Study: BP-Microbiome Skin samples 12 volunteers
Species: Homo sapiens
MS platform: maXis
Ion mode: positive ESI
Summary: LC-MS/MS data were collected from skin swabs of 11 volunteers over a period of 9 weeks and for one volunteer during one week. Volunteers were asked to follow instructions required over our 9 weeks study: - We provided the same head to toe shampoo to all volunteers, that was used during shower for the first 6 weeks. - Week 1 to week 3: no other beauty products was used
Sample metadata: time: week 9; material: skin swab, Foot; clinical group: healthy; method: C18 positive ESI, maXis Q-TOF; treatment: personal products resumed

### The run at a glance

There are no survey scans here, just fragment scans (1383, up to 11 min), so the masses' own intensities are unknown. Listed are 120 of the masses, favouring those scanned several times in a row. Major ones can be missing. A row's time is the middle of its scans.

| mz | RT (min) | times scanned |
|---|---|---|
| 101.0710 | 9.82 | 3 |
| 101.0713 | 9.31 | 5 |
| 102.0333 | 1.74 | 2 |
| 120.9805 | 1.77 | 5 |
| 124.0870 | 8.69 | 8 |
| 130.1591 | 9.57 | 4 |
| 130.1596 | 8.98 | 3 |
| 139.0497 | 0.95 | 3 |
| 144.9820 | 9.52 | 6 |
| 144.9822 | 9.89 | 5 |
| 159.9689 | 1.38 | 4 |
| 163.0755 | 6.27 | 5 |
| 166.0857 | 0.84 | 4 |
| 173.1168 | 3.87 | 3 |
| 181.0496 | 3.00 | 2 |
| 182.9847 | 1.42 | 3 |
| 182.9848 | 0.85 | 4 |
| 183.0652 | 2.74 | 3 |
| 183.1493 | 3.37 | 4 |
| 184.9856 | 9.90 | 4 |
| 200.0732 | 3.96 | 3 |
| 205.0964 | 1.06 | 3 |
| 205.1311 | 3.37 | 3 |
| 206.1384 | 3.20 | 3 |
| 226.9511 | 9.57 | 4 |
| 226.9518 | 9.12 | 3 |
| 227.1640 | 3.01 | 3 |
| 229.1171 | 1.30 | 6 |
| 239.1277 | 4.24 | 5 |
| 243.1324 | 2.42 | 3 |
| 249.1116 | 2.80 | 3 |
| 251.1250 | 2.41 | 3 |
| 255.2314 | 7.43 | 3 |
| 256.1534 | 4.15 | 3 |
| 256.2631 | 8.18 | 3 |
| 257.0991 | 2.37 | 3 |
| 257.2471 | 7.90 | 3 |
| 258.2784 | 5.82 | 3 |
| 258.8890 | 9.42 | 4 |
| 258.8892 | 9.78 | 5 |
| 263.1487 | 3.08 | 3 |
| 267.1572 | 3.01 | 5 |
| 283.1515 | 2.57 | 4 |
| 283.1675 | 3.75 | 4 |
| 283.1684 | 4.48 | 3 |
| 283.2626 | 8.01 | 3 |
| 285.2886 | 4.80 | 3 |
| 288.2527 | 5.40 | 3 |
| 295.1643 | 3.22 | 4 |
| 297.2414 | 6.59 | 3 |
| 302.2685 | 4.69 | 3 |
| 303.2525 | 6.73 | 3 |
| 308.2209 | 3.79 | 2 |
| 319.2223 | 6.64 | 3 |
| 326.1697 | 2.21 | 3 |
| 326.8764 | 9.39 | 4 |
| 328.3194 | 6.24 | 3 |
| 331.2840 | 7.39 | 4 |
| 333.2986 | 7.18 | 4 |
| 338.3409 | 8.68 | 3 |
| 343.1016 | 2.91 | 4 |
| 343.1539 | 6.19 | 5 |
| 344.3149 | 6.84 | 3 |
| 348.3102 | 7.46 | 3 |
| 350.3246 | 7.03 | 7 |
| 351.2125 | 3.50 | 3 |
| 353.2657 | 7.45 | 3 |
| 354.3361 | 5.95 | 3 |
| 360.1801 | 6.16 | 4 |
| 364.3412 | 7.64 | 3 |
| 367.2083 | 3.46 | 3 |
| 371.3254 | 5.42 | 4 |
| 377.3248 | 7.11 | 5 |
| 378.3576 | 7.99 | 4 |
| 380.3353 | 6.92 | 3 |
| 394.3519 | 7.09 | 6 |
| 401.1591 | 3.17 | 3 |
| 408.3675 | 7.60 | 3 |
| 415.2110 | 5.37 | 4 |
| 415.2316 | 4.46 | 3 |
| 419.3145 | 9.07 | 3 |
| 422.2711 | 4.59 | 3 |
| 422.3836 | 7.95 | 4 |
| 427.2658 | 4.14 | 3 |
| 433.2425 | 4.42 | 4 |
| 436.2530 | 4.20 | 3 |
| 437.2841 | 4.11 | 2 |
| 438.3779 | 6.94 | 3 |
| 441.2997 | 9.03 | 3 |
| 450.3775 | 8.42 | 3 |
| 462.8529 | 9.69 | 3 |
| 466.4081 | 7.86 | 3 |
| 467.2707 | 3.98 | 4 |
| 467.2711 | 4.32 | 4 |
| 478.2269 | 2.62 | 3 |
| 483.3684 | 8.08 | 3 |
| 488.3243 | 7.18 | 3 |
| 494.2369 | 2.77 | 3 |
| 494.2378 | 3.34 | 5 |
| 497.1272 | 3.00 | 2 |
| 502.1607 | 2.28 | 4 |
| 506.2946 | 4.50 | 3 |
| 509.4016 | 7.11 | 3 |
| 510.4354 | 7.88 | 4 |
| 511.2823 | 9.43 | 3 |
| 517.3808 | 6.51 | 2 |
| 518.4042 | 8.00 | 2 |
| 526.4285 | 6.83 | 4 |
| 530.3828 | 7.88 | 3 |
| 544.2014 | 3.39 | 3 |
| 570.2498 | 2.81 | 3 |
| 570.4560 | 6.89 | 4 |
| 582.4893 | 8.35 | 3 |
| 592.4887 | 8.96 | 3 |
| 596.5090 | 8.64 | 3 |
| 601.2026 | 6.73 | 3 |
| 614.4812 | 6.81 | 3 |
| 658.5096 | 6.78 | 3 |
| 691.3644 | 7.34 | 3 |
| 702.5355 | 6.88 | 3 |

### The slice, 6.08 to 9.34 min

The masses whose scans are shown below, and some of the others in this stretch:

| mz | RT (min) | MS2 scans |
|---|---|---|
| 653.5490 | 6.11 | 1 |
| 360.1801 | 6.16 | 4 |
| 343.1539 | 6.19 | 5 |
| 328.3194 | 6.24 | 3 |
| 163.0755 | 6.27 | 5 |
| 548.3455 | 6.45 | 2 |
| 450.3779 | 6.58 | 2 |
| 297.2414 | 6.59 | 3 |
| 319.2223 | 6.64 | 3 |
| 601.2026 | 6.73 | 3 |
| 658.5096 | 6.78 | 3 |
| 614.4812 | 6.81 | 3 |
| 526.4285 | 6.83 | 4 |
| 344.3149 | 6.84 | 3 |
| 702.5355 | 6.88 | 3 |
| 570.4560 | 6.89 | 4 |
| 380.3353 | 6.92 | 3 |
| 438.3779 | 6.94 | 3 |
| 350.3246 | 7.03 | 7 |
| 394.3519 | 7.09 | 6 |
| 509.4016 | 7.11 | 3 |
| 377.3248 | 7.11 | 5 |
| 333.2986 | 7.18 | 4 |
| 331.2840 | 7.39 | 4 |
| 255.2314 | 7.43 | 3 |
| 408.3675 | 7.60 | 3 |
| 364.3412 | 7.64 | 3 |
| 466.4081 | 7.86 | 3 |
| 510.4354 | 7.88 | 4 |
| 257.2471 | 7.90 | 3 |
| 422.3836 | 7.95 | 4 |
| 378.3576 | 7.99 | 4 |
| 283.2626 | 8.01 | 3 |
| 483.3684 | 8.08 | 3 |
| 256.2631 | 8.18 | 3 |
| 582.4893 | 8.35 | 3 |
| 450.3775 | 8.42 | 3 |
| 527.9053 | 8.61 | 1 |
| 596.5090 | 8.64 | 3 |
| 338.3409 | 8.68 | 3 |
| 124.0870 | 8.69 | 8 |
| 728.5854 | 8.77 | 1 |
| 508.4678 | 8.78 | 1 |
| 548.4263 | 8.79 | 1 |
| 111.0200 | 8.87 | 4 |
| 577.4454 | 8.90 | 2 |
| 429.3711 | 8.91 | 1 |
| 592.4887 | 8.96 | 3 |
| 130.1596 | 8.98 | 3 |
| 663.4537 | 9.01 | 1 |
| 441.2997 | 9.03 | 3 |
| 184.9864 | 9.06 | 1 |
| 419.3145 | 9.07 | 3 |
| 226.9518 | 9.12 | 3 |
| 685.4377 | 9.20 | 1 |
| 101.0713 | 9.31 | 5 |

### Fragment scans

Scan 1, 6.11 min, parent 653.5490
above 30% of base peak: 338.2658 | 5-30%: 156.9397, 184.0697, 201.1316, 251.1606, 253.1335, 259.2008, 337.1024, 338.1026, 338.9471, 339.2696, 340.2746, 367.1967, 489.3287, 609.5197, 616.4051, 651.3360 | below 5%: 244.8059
Ion formula probably C36H74N2NaO6+. This ion alone may not settle the call.

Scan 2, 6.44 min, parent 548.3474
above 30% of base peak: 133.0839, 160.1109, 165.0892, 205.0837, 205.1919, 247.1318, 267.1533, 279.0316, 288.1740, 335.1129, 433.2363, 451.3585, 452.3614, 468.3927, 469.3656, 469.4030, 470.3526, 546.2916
Ion formula probably C24H54NO10S+. A better scan would help confirm this.

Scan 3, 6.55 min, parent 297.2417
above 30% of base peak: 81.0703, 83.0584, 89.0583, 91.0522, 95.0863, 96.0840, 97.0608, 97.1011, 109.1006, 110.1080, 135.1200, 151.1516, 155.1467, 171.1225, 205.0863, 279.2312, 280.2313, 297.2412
Ion formula probably C18H33O3+. Some main peaks are unassigned, so the spectrum may be mixed.

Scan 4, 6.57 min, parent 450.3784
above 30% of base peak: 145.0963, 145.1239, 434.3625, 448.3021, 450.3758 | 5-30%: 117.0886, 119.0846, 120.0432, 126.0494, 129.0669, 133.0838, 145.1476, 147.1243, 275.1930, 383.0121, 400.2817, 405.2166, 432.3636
Ion formula probably C24H52NO6+. This ion alone may not settle the call. Some main peaks are unassigned, so the spectrum may be mixed.

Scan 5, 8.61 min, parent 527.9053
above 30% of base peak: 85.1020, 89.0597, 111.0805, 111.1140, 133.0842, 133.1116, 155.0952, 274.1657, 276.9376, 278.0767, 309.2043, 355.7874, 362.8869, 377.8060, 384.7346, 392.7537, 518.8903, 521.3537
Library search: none. No confident formula. Small ions: 89.0597 C4H9O2+, 85.1020 C6H13+. Commonly read as 89.0597 (polyethylene glycol unit), though other structures fit.

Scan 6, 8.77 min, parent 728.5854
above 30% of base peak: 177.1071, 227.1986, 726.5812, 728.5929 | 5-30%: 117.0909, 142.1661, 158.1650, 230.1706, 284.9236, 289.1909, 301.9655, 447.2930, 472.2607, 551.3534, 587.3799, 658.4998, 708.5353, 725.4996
Ion formula probably C38H82NO11+. A better scan would help confirm this. Some main peaks are unassigned, so the spectrum may be mixed.

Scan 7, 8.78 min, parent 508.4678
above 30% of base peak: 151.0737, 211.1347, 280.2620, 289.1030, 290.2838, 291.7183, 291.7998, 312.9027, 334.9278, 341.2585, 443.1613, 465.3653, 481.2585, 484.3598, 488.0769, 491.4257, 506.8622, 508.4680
Ion formula probably C32H62NO3+. A better scan would help confirm this. Some main peaks are unassigned, so the spectrum may be mixed.

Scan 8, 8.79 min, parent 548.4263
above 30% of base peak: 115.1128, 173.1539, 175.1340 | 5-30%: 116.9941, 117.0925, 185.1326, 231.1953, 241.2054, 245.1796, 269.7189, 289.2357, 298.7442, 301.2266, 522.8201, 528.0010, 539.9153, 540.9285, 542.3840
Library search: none. No confident formula. Small ions: 115.1128 C7H15O+.

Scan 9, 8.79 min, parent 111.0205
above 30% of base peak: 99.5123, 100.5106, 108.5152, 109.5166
Ion formula probably C2H8O3P+. A better scan would help confirm this. Some main peaks are unassigned, so the spectrum may be mixed.

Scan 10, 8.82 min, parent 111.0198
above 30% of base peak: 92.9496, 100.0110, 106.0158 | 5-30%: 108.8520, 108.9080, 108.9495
Ion formula probably C2H8O3P+. A better scan would help confirm this.

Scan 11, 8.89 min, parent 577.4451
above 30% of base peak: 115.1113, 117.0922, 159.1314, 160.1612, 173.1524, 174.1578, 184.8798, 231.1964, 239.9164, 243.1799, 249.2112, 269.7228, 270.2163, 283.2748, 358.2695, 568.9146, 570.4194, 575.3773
Ion formula probably C35H61O6+. A better scan would help confirm this. Some main peaks are unassigned, so the spectrum may be mixed.

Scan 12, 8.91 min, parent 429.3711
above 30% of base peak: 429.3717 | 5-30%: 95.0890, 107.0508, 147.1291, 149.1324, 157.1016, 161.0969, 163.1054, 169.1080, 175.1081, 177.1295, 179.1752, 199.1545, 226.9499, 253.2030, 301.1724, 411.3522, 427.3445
Ion formula probably C29H49O2+. A better scan would help confirm this.

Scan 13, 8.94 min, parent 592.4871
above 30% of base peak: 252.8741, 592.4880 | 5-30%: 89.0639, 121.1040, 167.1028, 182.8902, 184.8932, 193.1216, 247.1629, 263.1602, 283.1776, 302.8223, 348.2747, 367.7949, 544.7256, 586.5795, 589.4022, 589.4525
Ion formula probably C34H67NNaO5+. This ion alone may not settle the call. Some main peaks are unassigned, so the spectrum may be mixed.

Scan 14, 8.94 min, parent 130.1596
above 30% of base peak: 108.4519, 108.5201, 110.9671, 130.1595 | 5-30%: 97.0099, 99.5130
Ion formula probably C8H20N+. A better scan would help confirm this. Some main peaks are unassigned, so the spectrum may be mixed.

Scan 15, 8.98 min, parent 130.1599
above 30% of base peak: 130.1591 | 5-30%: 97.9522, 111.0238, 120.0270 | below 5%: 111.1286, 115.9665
Composition C8H20N+; not identified further. A better scan would help confirm this.

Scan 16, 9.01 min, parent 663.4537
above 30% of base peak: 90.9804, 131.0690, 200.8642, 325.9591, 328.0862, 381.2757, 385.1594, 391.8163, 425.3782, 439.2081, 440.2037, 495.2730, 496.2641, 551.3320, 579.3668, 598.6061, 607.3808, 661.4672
Composition C42H64O4P+; not identified further. A better scan would help confirm this. Some main peaks are unassigned, so the spectrum may be mixed.

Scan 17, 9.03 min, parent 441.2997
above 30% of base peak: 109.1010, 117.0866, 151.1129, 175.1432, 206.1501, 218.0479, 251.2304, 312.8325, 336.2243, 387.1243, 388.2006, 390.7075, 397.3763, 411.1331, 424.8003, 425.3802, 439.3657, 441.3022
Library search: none. No confident formula. Small ions: 151.1129 C10H15O+, 109.1010 C8H13+.

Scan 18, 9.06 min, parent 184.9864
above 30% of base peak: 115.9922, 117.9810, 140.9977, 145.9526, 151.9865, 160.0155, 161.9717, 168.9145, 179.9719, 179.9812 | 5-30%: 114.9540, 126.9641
Reads as inorganic or metal-containing ion. A better scan would help confirm this.

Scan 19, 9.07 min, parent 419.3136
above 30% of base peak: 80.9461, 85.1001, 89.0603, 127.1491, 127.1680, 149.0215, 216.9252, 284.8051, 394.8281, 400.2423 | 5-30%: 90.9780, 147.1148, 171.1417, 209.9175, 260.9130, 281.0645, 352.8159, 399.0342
Ion formula probably C26H43O4+. A better scan would help confirm this. Some main peaks are unassigned, so the spectrum may be mixed.

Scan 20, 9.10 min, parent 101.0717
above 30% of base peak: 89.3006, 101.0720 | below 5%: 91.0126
Ion formula probably C4H9N2O+. A better scan would help confirm this.

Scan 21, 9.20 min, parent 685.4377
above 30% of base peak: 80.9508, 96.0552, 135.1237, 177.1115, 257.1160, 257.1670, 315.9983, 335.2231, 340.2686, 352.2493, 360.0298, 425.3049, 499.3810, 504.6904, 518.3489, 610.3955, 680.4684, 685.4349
Ion formula probably C42H63NaO4P+. This ion alone may not settle the call.

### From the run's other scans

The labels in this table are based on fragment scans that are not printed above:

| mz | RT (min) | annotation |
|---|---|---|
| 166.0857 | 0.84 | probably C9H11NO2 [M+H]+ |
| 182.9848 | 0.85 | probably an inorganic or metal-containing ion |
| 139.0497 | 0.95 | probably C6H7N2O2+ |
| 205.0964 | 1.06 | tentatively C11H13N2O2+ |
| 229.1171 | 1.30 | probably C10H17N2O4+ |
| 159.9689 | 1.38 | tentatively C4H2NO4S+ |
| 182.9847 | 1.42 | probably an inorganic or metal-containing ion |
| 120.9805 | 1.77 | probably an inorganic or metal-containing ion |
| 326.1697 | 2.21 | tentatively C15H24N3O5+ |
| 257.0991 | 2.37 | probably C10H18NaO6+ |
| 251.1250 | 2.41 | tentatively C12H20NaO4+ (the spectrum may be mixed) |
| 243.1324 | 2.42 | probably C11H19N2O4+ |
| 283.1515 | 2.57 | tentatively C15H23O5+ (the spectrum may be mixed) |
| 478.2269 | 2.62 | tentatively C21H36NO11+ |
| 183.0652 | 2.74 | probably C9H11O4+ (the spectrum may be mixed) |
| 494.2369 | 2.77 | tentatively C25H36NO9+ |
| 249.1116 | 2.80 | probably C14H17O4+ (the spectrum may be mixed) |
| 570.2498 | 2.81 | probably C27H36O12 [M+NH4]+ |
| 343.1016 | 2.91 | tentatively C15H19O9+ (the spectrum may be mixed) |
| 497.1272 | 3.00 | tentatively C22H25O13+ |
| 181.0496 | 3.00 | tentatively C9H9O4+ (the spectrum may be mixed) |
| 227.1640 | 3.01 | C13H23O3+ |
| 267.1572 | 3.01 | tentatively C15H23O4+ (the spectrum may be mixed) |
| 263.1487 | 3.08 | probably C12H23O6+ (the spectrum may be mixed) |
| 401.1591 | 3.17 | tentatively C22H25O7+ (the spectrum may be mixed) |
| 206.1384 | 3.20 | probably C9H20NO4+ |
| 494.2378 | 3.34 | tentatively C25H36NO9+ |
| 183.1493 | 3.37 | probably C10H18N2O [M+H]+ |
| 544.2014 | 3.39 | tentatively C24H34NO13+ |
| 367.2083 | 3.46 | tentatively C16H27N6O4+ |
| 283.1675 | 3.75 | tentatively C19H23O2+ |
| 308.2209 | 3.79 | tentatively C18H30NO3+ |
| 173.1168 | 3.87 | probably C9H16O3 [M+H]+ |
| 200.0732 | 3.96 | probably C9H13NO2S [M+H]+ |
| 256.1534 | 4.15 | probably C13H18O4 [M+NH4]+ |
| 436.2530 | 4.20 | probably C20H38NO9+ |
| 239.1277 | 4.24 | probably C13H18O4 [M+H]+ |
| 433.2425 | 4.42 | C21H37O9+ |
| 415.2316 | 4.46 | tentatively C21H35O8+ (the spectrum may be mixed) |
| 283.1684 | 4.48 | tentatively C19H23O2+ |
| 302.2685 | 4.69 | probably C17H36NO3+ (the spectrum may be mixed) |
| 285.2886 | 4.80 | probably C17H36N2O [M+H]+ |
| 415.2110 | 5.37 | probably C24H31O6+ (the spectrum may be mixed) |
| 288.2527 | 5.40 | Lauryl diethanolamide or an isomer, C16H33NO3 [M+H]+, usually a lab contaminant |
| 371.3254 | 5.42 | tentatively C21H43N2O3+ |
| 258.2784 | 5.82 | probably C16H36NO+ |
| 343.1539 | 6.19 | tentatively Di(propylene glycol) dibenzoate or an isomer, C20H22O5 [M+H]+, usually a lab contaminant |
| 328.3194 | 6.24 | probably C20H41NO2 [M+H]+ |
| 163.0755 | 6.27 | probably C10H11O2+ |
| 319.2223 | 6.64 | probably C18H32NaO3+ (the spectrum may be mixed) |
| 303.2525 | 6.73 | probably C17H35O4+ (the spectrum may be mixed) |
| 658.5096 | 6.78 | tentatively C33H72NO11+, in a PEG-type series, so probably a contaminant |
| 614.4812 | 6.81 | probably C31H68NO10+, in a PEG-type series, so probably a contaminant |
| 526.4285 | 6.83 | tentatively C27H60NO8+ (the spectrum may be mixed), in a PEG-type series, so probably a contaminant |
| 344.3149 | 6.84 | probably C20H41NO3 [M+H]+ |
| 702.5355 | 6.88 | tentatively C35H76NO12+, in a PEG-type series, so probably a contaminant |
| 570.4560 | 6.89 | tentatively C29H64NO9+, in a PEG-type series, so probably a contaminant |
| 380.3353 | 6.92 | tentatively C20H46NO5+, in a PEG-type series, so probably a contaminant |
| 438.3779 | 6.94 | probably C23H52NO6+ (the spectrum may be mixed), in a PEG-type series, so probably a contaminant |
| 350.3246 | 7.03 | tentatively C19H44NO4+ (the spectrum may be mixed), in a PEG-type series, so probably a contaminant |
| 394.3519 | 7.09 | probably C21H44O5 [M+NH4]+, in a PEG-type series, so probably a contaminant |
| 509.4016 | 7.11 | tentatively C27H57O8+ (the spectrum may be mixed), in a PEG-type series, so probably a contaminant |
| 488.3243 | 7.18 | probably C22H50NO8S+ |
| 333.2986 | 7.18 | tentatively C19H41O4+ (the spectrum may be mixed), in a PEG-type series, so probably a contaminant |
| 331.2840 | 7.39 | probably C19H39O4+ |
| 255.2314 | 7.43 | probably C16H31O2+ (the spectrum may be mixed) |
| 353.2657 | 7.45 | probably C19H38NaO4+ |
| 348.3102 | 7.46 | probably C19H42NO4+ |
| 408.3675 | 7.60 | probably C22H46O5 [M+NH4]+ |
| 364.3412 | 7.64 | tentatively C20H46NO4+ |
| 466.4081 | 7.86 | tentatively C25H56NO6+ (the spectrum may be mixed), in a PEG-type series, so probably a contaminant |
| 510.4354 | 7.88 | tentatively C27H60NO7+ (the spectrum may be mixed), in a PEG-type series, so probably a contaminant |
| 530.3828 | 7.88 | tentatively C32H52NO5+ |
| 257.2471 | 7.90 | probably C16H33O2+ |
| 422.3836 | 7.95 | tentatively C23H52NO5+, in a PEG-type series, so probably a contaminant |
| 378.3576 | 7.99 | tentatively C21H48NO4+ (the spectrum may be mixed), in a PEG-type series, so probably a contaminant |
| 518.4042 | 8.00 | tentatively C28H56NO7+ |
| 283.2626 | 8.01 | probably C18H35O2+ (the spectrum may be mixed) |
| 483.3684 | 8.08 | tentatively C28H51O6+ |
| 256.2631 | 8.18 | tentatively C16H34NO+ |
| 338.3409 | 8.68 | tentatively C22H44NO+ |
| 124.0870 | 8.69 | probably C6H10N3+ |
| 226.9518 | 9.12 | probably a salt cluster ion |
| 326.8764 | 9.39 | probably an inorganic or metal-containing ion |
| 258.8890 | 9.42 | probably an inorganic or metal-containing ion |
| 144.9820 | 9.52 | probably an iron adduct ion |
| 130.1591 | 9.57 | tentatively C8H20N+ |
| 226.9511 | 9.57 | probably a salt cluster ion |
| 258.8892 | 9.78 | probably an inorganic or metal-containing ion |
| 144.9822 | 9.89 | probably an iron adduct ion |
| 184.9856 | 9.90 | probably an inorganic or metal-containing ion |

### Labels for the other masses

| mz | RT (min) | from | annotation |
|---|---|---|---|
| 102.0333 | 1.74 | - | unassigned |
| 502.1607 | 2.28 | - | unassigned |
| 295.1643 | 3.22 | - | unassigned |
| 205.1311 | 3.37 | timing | probably [M+Na]+ of the molecule that gives 183.1493 (C10H18N2O) |
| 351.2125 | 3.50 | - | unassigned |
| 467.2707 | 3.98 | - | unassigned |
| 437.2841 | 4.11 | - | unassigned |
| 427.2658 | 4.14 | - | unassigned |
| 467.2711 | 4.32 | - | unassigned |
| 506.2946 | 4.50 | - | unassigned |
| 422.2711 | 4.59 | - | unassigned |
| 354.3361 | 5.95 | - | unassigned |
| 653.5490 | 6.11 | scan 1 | tentatively C36H74N2NaO6+ |
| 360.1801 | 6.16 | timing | probably [M+NH4]+ of the molecule that gives 343.1539 (tentatively Di(propylene glycol) dibenzoate or an isomer), usually a lab contaminant |
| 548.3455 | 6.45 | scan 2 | tentatively C24H54NO10S+ |
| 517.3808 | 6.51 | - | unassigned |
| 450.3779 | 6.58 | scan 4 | tentatively C24H52NO6+ (the spectrum may be mixed) |
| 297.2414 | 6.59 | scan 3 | tentatively C18H33O3+ (the spectrum may be mixed) |
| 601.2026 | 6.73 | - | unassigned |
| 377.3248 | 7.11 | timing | probably [M+H]+ of the molecule that gives 394.3519 (C21H44O5), in a PEG-type series, so probably a contaminant |
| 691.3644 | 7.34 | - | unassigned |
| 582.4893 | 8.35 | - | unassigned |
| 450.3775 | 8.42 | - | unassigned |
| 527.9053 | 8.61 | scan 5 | unassigned |
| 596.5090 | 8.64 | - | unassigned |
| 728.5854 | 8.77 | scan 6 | tentatively C38H82NO11+ (the spectrum may be mixed) |
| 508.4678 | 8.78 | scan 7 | tentatively C32H62NO3+ (the spectrum may be mixed) |
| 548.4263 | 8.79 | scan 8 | unassigned |
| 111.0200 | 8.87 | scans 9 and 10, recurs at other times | tentatively C2H8O3P+ (the spectrum may be mixed) (perhaps background, or a peak's tail) |
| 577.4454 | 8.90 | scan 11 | tentatively C35H61O6+ (the spectrum may be mixed) |
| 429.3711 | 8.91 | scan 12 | tentatively C29H49O2+ |
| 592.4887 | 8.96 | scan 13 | tentatively C34H67NNaO5+ (the spectrum may be mixed) |
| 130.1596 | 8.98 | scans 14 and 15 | tentatively C8H20N+ (the spectrum may be mixed) |
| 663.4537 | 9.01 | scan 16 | probably C42H64O4P+ (the spectrum may be mixed) |
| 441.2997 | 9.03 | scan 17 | unassigned |
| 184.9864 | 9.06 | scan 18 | probably an inorganic or metal-containing ion |
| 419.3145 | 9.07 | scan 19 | tentatively C26H43O4+ (the spectrum may be mixed) |
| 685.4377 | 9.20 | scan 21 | tentatively C42H63NaO4P+ |
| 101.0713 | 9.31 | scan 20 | tentatively C4H9N2O+ |
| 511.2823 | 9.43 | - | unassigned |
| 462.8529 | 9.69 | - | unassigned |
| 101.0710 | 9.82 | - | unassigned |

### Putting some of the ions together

- At 3.37 min, 2 masses probably come from one molecule, C10H18N2O: 183.1493 [M+H]+ and 205.1311 [M+Na]+.
- At 6.19 min, 2 masses probably come from one molecule, tentatively Di(propylene glycol) dibenzoate or an isomer (C20H22O5), usually a lab contaminant: 343.1539 [M+H]+ and 360.1801 [M+NH4]+.
- At 7.09 min, 2 masses probably come from one molecule, C21H44O5, in a PEG-type series, so probably a contaminant: 394.3519 [M+NH4]+ and 377.3248 [M+H]+.